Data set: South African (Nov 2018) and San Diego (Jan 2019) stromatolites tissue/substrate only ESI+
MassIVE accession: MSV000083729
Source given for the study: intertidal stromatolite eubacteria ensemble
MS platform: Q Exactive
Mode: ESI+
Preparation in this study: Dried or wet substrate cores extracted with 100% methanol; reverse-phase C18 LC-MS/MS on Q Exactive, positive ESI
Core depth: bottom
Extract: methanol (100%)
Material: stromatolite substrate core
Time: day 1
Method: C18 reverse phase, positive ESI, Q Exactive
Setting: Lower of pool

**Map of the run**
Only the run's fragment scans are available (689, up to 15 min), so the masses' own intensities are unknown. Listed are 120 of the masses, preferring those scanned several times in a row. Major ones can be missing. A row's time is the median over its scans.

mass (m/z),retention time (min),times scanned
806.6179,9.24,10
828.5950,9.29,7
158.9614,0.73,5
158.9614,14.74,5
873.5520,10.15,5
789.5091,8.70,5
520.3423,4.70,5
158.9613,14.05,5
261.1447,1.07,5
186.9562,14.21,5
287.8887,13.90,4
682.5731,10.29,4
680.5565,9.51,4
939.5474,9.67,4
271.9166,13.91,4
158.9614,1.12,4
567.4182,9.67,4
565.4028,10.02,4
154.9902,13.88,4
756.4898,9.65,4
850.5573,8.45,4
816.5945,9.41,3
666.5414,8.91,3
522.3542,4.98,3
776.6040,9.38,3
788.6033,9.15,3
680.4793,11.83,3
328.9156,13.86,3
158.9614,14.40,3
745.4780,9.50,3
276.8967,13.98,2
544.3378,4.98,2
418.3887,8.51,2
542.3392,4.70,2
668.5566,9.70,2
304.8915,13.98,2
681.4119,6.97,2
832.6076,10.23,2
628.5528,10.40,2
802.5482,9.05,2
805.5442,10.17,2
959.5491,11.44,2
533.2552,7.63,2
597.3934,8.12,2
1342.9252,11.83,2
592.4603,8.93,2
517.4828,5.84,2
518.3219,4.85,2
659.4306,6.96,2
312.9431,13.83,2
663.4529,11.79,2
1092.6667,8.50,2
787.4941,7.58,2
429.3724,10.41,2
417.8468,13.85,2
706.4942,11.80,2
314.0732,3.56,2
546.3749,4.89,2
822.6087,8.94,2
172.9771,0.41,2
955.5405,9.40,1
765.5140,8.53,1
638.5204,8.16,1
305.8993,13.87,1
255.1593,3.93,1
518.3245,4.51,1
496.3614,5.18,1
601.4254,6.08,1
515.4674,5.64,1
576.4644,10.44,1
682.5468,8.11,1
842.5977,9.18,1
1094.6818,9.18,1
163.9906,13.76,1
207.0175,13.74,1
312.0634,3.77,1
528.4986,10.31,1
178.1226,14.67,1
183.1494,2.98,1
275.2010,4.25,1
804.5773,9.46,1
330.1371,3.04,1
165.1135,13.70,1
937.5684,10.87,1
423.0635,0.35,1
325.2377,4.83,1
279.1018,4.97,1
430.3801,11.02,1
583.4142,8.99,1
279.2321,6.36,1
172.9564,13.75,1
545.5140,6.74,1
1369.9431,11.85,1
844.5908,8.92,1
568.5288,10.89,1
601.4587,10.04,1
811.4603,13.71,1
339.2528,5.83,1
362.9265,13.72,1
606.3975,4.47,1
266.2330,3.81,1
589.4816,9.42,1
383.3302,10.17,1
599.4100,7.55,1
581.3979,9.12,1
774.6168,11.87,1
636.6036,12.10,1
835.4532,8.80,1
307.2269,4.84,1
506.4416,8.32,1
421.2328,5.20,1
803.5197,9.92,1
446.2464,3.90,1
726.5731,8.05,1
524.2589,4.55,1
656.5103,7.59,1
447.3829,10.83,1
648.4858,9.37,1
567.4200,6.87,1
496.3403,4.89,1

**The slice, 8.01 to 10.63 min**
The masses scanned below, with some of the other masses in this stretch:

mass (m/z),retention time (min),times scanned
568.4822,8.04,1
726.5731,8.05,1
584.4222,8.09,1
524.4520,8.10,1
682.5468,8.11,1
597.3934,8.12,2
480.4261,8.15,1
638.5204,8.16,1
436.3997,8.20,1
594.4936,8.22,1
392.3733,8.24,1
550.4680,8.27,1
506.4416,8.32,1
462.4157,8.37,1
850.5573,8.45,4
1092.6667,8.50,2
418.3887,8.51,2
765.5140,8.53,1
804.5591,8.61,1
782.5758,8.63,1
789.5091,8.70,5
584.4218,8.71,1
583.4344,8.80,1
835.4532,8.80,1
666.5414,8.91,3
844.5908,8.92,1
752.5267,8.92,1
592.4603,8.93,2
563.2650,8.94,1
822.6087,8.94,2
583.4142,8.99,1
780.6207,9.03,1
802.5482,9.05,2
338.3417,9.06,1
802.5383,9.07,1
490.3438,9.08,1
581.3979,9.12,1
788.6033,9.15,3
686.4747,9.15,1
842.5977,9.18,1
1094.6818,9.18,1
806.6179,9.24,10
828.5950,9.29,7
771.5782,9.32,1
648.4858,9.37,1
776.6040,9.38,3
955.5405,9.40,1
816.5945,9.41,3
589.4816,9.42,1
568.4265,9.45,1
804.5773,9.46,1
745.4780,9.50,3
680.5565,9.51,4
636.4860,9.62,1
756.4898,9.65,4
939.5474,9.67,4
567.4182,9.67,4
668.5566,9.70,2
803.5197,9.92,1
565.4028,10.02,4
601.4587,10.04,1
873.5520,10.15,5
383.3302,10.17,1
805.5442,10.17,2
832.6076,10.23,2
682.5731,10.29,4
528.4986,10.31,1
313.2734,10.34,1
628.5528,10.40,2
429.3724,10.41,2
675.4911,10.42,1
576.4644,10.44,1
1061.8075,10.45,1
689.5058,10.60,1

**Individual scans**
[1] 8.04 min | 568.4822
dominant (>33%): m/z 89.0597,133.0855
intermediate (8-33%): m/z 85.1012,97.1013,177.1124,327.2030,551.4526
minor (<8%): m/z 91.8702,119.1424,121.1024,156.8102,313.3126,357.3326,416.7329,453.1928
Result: By mass alone: 97.1013 C7H13+, 89.0597 C4H9O2+, 85.1012 C6H13+. Commonly read as 89.0597 (polyethylene glycol unit), though other structures fit.

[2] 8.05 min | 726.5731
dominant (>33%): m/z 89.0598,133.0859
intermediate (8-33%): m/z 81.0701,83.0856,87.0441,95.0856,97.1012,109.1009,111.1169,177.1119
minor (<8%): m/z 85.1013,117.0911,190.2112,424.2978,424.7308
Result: Tentatively CCCCCCCCC=CCCCCCCCCOCCOCCOCCOCCOCCOCCOCCOCCOCCOCCO or a related isomer (C38H76O11, [M+NH4]+). Estimated probability 0.60.
Peak assignments:
- 81.0701 = C6H9+
- 83.0856 = C6H11+
- 85.1013 = C6H13+
- 87.0441 = C4H7O2+
- 95.0856 = C7H11+
- 97.1012 = C7H13+
- 109.1009 = C8H13+
- 111.1169 = C8H15+
- 117.0911 = C6H13O2+

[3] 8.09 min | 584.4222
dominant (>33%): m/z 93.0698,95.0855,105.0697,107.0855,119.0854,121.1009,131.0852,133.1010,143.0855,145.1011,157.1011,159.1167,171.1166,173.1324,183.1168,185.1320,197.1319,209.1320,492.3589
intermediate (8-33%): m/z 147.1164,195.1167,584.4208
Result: Formula candidates: C36H59NO3P+ 0.11. By mass alone: 173.1324 C13H17+, 171.1166 C13H15+, 159.1167 C12H15+, 157.1011 C12H13+, 147.1164 C11H15+, 145.1011 C11H13+, 143.0855 C11H11+, 133.1010 C10H13+, 131.0852 C10H11+, 121.1009 C9H13+, 119.0854 C9H11+, 107.0855 C8H11+, 105.0697 C8H9+, 95.0855 C7H11+, 93.0698 C7H9+.

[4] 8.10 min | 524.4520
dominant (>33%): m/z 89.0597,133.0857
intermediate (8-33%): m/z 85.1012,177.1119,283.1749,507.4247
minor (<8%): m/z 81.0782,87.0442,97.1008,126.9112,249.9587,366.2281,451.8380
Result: Tentatively CCCCCCCCCCCCCCCCOCCOCCOCCOCCOCCOCCO or a related isomer (C28H58O7, [M+NH4]+). Estimated probability 0.55.
Peak assignments:
- 85.1012 = C6H13+
- 87.0442 = C4H7O2+
- 97.1008 = C7H13+
- 283.1749 = C12H27O7+
- 507.4247 = C28H59O7+ (loss of NH3)

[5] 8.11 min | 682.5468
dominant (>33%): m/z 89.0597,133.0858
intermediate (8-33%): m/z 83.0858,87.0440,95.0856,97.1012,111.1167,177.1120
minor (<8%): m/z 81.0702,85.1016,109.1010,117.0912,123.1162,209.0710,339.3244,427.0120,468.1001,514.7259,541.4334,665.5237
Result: Tentatively CCCCCCCCC=CCCCCCCCCOCCOCCOCCOCCOCCOCCOCCOCCOCCO or a related isomer (C36H72O10, [M+NH4]+). Estimated probability 0.60. Likely class: Organooxygen compounds.
Peak assignments:
- 81.0702 = C6H9+
- 83.0858 = C6H11+
- 85.1016 = C6H13+
- 87.0440 = C4H7O2+
- 95.0856 = C7H11+
- 97.1012 = C7H13+
- 109.1010 = C8H13+
- 111.1167 = C8H15+
- 117.0912 = C6H13O2+
- 123.1162 = C9H15+
- 339.3244 = C22H43O2+

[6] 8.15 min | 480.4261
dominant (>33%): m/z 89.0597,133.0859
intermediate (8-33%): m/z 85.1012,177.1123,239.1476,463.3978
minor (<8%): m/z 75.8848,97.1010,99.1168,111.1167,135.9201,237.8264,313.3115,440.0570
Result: Tentatively 2-[2-[2-[2-(2-hexadecoxyethoxy)ethoxy]ethoxy]ethoxy]ethanol, CCCCCCCCCCCCCCCCOCCOCCOCCOCCOCCO or a related isomer (C26H54O6, [M+NH4]+). Estimated probability 0.69.
Peak assignments:
- 85.1012 = C6H13+
- 97.1010 = C7H13+
- 99.1168 = C7H15+
- 111.1167 = C8H15+
- 239.1476 = C10H23O6+
- 463.3978 = C26H55O6+ (loss of NH3)

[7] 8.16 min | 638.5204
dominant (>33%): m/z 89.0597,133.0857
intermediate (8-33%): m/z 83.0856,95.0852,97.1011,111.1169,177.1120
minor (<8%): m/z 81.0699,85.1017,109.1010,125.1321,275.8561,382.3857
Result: Tentatively CCCCCCCCC=CCCCCCCCCOCCOCCOCCOCCOCCOCCOCCOCCO or a related isomer (C34H68O9, [M+NH4]+). Estimated probability 0.51. Likely class: Organooxygen compounds.
Peak assignments:
- 81.0699 = C6H9+
- 83.0856 = C6H11+
- 95.0852 = C7H11+
- 97.1011 = C7H13+
- 109.1010 = C8H13+
- 111.1169 = C8H15+
- 125.1321 = C9H17+

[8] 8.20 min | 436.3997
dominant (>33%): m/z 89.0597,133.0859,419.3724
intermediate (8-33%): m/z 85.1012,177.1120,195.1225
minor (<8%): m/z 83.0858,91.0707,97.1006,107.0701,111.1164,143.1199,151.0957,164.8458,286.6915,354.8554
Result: [M+NH4]+ of C24H50O5; probably 2-[2-[2-(2-hexadecoxyethoxy)ethoxy]ethoxy]ethanol, CCCCCCCCCCCCCCCCOCCOCCOCCOCCO or a near isomer. Estimated probability 0.73.
Peak assignments:
- 85.1012 = C6H13+
- 107.0701 = C4H11O3+
- 151.0957 = C6H15O4+
- 195.1225 = C8H19O5+
- 419.3724 = C24H51O5+ (loss of NH3)

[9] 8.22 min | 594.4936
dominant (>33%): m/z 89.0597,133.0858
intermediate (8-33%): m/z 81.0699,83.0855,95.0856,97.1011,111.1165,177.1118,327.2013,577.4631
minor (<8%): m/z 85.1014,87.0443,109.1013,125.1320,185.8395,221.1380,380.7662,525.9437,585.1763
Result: Tentatively CCCCCCCCC=CCCCCCCCCOCCOCCOCCOCCOCCOCCOCCO or a related isomer (C32H64O8, [M+NH4]+). Estimated probability 0.56.
Peak assignments:
- 81.0699 = C6H9+
- 83.0855 = C6H11+
- 85.1014 = C6H13+
- 87.0443 = C4H7O2+
- 95.0856 = C7H11+
- 97.1011 = C7H13+
- 109.1013 = C8H13+
- 111.1165 = C8H15+
- 125.1320 = C9H17+
- 327.2013 = C14H31O8+

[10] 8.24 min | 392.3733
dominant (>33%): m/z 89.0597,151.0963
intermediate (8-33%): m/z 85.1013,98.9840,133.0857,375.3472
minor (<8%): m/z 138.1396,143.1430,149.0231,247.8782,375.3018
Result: [M+NH4]+ of C22H46O4; probably 2-[2-(2-hexadecoxyethoxy)ethoxy]ethanol, CCCCCCCCCCCCCCCCOCCOCCOCCO or a near isomer. Estimated probability 0.70. Likely class: Organooxygen compounds.
Peak assignments:
- 85.1013 = C6H13+
- 151.0963 = C6H15O4+
- 375.3472 = C22H47O4+ (loss of NH3)

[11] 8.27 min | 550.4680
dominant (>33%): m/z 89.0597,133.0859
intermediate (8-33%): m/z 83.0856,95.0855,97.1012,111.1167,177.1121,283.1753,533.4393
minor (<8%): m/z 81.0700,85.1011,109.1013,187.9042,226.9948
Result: Tentatively CCCCCCCCC=CCCCCCCCCOCCOCCOCCOCCOCCOCCO or a related isomer (C30H60O7, [M+NH4]+). Estimated probability 0.57. Likely class: Organooxygen compounds.
Peak assignments:
- 81.0700 = C6H9+
- 83.0856 = C6H11+
- 85.1011 = C6H13+
- 95.0855 = C7H11+
- 97.1012 = C7H13+
- 109.1013 = C8H13+
- 111.1167 = C8H15+
- 283.1753 = C12H27O7+
- 533.4393 = C30H61O7+ (loss of NH3)

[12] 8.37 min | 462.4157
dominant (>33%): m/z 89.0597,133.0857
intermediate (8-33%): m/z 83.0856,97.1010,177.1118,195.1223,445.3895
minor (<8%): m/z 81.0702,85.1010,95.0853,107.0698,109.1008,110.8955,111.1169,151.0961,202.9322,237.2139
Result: Tentatively 2-[2-[2-(2-octadec-9-enoxyethoxy)ethoxy]ethoxy]ethanol, CCCCCCCCC=CCCCCCCCCOCCOCCOCCOCCO or a related isomer (C26H52O5, [M+NH4]+). Estimated probability 0.63. Likely class: Organooxygen compounds.
Peak assignments:
- 81.0702 = C6H9+
- 83.0856 = C6H11+
- 85.1010 = C6H13+
- 95.0853 = C7H11+
- 97.1010 = C7H13+
- 107.0698 = C4H11O3+
- 111.1169 = C8H15+
- 151.0961 = C6H15O4+
- 195.1223 = C8H19O5+
- 445.3895 = C26H53O5+ (loss of NH3)

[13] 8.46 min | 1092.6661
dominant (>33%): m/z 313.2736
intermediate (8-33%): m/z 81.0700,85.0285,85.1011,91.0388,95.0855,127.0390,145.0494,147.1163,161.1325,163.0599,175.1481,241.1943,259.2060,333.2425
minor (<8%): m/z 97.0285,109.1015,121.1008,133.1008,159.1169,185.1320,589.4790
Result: By mass alone: 161.1325 C12H17+, 159.1169 C12H15+, 147.1163 C11H15+, 133.1008 C10H13+, 121.1008 C9H13+, 109.1015 C8H13+, 97.0285 C5H5O2+, 95.0855 C7H11+, 91.0388 C3H7O3+, 85.1011 C6H13+, 85.0285 C4H5O2+, 81.0700 C6H9+.

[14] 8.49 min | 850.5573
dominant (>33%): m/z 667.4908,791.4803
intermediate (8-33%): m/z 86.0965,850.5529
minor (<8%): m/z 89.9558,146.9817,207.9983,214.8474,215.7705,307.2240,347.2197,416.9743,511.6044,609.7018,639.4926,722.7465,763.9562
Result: Ion formula probably C45H82NNaO10P+.
Peak assignments:
- 86.0965 = C5H12N+
- 207.9983 = C3H8NNaO6P+
- 791.4803 = C42H73NaO10P+ (loss of C3H9N)
- 850.5529 = C45H82NNaO10P+ (precursor)

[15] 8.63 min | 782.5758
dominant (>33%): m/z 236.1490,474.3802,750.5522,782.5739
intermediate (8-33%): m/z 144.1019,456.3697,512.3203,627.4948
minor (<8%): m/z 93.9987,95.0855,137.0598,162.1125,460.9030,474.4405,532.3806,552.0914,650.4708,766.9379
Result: Neutral losses: CH4O to 750.5522. By mass alone: 162.1125 C7H16NO3+, 144.1019 C7H14NO2+, 95.0855 C7H11+.

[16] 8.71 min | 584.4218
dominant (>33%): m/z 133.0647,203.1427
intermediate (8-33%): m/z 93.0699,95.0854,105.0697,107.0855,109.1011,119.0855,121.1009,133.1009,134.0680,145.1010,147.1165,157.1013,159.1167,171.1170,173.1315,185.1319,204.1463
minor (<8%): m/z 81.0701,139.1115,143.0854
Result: Ion formula probably C40H55O3+. What was isolated is the M+1 isotope of that ion. Estimated probability 0.83.

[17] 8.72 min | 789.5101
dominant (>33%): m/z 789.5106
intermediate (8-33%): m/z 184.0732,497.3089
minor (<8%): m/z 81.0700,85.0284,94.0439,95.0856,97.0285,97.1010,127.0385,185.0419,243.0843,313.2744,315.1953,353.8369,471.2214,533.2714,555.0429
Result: By mass alone: 97.1010 C7H13+, 97.0285 C5H5O2+, 95.0856 C7H11+, 85.0284 C4H5O2+, 81.0700 C6H9+.

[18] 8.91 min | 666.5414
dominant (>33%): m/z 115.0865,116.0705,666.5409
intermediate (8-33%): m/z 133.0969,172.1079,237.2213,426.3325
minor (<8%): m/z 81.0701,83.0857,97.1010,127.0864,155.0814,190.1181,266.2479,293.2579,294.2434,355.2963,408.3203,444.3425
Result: Ion formula probably C38H72N3O6+. Estimated probability 0.61.
Peak assignments:
- 115.0865 = C5H11N2O+
- 116.0705 = C5H10NO2+
- 127.0864 = C6H11N2O+
- 133.0969 = C5H13N2O2+
- 172.1079 = C7H14N3O2+
- 237.2213 = C16H29O+
- 266.2479 = C17H32NO+
- 294.2434 = C18H32NO2+
- 355.2963 = C20H39N2O3+
- 426.3325 = C23H44N3O4+
- 666.5409 = C38H72N3O6+ (precursor)

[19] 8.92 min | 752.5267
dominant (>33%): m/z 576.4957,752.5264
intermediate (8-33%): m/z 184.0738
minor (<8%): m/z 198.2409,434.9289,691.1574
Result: Ion formula probably C42H75NO8P+. A better scan would help confirm this.

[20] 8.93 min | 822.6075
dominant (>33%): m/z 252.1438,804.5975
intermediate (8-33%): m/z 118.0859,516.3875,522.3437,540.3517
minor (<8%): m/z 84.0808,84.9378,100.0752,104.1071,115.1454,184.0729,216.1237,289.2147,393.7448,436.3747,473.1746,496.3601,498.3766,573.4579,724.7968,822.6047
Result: Neutral losses: H2O to 804.5975. By mass alone: 118.0859 C5H12NO2+, 84.0808 C5H10N+.

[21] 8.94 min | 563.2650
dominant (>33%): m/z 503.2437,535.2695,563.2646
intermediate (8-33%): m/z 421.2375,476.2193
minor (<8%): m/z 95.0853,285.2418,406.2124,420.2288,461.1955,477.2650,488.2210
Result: Ion formula probably C34H35N4O4+. Estimated probability 0.82. Likely class: Tetrapyrroles and derivatives.
Peak assignments:
- 420.2288 = C25H30N3O3+ (loss of C9H5NO)
- 476.2193 = C32H30NO3+ (loss of C2H5N3O)
- 488.2210 = C33H30NO3+ (loss of CH5N3O)
- 503.2437 = C32H31N4O2+ (loss of C2H4O2)
- 535.2695 = C33H35N4O3+ (loss of CO)
- 563.2646 = C34H35N4O4+ (precursor)
Possible structures for C34H34N4O4 [M+H]+ (probability):
- C=CC1=C(C)c2cc3[nH]c(cc4nc(cc5[nH]c(cc1n2)c(C)c5CCC(=O)O)C(CCOC=O)=C4C)c(C)c3C=C, p=0.20
- other, p=0.80

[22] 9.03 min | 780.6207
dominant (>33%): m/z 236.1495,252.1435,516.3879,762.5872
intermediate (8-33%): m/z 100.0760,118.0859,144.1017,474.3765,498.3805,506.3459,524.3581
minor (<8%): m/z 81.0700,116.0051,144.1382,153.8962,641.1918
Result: By mass alone: 118.0859 C5H12NO2+, 100.0760 C5H10NO+, 81.0700 C6H9+.

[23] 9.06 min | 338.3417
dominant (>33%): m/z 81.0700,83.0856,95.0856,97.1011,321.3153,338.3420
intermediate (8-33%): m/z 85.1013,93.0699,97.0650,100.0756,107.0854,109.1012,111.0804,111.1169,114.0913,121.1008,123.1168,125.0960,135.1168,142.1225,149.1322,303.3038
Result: C22H44NO+; most likely C22H43NO as [M+H]+. No structure assigned. Estimated probability 0.97.
Peak assignments:
- 81.0700 = C6H9+
- 83.0856 = C6H11+
- 85.1013 = C6H13+
- 93.0699 = C7H9+
- 95.0856 = C7H11+
- 97.0650 = C6H9O+
- 97.1011 = C7H13+
- 100.0756 = C5H10NO+
- 107.0854 = C8H11+
- 109.1012 = C8H13+
- 111.0804 = C7H11O+
- 111.1169 = C8H15+
- 114.0913 = C6H12NO+
- 121.1008 = C9H13+
- 123.1168 = C9H15+
- 125.0960 = C8H13O+
- 135.1168 = C10H15+
- 142.1225 = C8H16NO+ (loss of C14H28)
- 149.1322 = C11H17+
- 303.3038 = C22H39+ (loss of H2O + NH3)
- 321.3153 = C22H41O+ (loss of NH3)
- 338.3420 = C22H44NO+ (precursor)

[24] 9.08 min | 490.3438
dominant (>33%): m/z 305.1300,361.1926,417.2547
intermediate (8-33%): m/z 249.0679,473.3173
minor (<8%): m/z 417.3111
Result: Ion formula probably C29H49NO3P+. Estimated probability 0.78.
Peak assignments:
- 249.0679 = C13H14O3P+
- 305.1300 = C17H22O3P+ (loss of C12H27N)
- 361.1926 = C21H30O3P+ (loss of C8H19N)
- 417.2547 = C25H38O3P+ (loss of C4H11N)
- 473.3173 = C29H46O3P+ (loss of NH3)

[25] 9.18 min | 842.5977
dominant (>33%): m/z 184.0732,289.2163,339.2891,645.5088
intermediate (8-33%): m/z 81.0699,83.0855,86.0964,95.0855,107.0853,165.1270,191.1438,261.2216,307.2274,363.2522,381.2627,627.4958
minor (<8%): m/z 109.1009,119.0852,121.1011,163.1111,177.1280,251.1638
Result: By mass alone: 121.1011 C9H13+, 119.0852 C9H11+, 109.1009 C8H13+, 107.0853 C8H11+, 95.0855 C7H11+, 86.0964 C5H12N+, 83.0855 C6H11+, 81.0699 C6H9+.

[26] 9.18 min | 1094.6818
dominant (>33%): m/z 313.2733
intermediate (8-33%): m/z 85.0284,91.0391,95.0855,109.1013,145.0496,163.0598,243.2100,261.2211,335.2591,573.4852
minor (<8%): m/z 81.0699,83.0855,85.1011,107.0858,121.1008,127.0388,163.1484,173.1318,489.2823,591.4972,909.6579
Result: By mass alone: 163.1484 C12H19+, 109.1013 C8H13+, 95.0855 C7H11+, 91.0391 C3H7O3+, 85.1011 C6H13+, 85.0284 C4H5O2+, 83.0855 C6H11+, 81.0699 C6H9+.

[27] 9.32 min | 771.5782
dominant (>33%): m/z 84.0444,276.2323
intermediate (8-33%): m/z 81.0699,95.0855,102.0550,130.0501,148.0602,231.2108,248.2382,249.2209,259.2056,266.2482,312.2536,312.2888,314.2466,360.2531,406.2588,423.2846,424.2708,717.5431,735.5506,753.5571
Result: C42H79N2O10+; most likely C42H78N2O10 as [M+H]+. No structure assigned. Estimated probability 0.80.
Peak assignments:
- 81.0699 = C6H9+
- 84.0444 = C4H6NO+
- 95.0855 = C7H11+
- 102.0550 = C4H8NO2+
- 130.0501 = C5H8NO3+
- 148.0602 = C5H10NO4+
- 231.2108 = C17H27+
- 248.2382 = C17H30N+
- 249.2209 = C17H29O+
- 259.2056 = C18H27O+
- 266.2482 = C17H32NO+
- 276.2323 = C18H30NO+
- 312.2536 = C18H34NO3+
- 312.2888 = C19H38NO2+
- 314.2466 = C21H32NO+
- 360.2531 = C22H34NO3+
- 406.2588 = C23H36NO5+
- 423.2846 = C23H39N2O5+
- 424.2708 = C23H38NO6+
- 717.5431 = C42H73N2O7+ (loss of 3 H2O)
- 735.5506 = C42H75N2O8+ (loss of 2 H2O)

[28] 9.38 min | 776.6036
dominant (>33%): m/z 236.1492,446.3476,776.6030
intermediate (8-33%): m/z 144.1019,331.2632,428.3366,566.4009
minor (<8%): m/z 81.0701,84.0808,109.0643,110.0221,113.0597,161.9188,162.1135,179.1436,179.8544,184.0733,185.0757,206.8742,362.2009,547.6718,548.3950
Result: By mass alone: 144.1019 C7H14NO2+, 84.0808 C5H10N+.

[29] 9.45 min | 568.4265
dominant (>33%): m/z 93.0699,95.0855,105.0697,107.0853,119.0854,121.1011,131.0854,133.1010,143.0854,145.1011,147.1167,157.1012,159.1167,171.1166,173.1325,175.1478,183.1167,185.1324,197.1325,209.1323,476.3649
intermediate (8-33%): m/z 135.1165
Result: Ion formula probably C40H55O2+. What was isolated is the M+1 isotope of that ion. Estimated probability 0.62.

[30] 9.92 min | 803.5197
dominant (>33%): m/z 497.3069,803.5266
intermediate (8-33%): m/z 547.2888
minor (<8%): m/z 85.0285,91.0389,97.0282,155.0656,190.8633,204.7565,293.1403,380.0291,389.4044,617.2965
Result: By mass alone: 91.0389 C3H7O3+, 85.0285 C4H5O2+.

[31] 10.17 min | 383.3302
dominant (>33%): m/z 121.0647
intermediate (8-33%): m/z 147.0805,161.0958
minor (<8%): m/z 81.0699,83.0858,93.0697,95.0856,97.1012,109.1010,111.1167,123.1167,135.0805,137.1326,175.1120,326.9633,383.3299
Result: C27H43O+; most likely C27H42O as [M+H]+. No structure assigned. Estimated probability 0.83. Likely class: Steroids and steroid derivatives. A better scan would help confirm this.
Peak assignments:
- 81.0699 = C6H9+
- 83.0858 = C6H11+
- 95.0856 = C7H11+
- 97.1012 = C7H13+
- 109.1010 = C8H13+
- 111.1167 = C8H15+
- 121.0647 = C8H9O+
- 123.1167 = C9H15+
- 135.0805 = C9H11O+
- 147.0805 = C10H11O+
- 161.0958 = C11H13O+
- 175.1120 = C12H15O+
- 383.3299 = C27H43O+ (precursor)

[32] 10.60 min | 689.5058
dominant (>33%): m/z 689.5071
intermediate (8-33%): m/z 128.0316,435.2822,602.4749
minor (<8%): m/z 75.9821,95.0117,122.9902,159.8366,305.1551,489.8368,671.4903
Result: Ion formula probably C38H70N2NaO7+. Estimated probability 0.51.
Peak assignments:
- 128.0316 = C3H7NNaO3+
- 305.1551 = C21H21O2+
- 435.2822 = C22H40N2NaO5+
- 689.5071 = C38H70N2NaO7+ (precursor)
Possible structures for C38H70N2O7 [M+Na]+ (probability):
- COC(=O)C(CO)NC(=O)CNC(=O)CC(CCCCCCCCCCCC(C)C)OC(=O)CCC=CCCCCCCCC(C)C, p=0.12
- other, p=0.88

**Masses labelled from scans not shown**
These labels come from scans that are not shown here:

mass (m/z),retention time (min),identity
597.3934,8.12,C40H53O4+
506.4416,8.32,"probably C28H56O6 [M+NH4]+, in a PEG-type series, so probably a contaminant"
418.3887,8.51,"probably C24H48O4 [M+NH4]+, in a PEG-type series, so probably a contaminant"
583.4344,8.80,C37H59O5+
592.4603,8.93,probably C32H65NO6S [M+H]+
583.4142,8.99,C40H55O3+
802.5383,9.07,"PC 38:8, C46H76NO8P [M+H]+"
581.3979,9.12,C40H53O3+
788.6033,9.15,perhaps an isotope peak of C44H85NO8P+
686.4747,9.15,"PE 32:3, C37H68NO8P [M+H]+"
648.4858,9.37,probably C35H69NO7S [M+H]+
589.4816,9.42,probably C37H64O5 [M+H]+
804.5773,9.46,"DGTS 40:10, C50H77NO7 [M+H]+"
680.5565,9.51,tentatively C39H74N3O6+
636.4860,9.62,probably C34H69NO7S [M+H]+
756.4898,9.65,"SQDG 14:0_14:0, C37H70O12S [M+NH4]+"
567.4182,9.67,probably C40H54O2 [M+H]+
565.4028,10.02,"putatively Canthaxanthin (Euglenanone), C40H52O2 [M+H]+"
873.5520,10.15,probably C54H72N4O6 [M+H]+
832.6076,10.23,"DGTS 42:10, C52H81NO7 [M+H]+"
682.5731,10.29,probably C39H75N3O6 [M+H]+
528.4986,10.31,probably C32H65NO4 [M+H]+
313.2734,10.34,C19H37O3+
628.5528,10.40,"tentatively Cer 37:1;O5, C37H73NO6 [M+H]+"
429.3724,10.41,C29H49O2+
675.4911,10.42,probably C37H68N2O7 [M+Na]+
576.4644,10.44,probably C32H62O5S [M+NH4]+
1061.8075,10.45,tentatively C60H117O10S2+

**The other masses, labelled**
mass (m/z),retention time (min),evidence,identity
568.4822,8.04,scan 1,not assigned
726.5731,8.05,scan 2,"tentatively CCCCCCCCC=CCCCCCCCCOCCOCCOCCOCCOCCOCCOCCOCCOCCOCCO or an isomer, C38H76O11 [M+NH4]+, usually a lab contaminant"
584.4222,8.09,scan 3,not assigned
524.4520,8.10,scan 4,"tentatively CCCCCCCCCCCCCCCCOCCOCCOCCOCCOCCOCCO or an isomer, C28H58O7 [M+NH4]+, usually a lab contaminant"
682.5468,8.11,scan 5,"tentatively CCCCCCCCC=CCCCCCCCCOCCOCCOCCOCCOCCOCCOCCOCCOCCO or an isomer, C36H72O10 [M+NH4]+, usually a lab contaminant"
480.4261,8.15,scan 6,"tentatively 2-[2-[2-[2-(2-hexadecoxyethoxy)ethoxy]ethoxy]ethoxy]ethanol or an isomer, C26H54O6 [M+NH4]+, usually a lab contaminant"
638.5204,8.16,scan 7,"tentatively CCCCCCCCC=CCCCCCCCCOCCOCCOCCOCCOCCOCCOCCOCCO or an isomer, C34H68O9 [M+NH4]+, usually a lab contaminant"
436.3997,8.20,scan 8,"likely 2-[2-[2-(2-hexadecoxyethoxy)ethoxy]ethoxy]ethanol or an isomer, C24H50O5 [M+NH4]+, usually a lab contaminant"
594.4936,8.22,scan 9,"tentatively CCCCCCCCC=CCCCCCCCCOCCOCCOCCOCCOCCOCCOCCO or an isomer, C32H64O8 [M+NH4]+, usually a lab contaminant"
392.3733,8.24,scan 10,"likely 2-[2-(2-hexadecoxyethoxy)ethoxy]ethanol or an isomer, C22H46O4 [M+NH4]+, usually a lab contaminant"
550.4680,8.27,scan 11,"tentatively CCCCCCCCC=CCCCCCCCCOCCOCCOCCOCCOCCOCCO or an isomer, C30H60O7 [M+NH4]+, usually a lab contaminant"
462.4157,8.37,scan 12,"tentatively 2-[2-[2-(2-octadec-9-enoxyethoxy)ethoxy]ethoxy]ethanol or an isomer, C26H52O5 [M+NH4]+, usually a lab contaminant"
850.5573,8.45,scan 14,tentatively C45H82NNaO10P+
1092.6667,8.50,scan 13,not assigned
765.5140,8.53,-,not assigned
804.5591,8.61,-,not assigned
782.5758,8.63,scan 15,not assigned
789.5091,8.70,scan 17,not assigned
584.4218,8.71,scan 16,perhaps an isotope peak of C40H55O3+
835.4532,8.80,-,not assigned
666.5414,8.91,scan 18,tentatively C38H72N3O6+
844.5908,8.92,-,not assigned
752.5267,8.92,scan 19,tentatively C42H75NO8P+
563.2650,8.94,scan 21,tentatively C34H35N4O4+
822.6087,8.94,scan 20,not assigned
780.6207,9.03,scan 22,not assigned
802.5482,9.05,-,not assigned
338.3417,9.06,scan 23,probably C22H43NO [M+H]+
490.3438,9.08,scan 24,tentatively C29H49NO3P+
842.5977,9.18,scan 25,not assigned
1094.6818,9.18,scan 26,not assigned
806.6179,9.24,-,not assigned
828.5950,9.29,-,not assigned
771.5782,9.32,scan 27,probably C42H78N2O10 [M+H]+
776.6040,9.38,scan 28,not assigned
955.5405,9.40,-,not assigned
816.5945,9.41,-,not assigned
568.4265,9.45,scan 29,perhaps an isotope peak of C40H55O2+
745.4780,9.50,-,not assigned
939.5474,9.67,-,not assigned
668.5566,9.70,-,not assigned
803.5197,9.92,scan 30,not assigned
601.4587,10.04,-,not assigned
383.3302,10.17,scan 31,probably C27H42O [M+H]+
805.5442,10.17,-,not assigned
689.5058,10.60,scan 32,tentatively C38H70N2NaO7+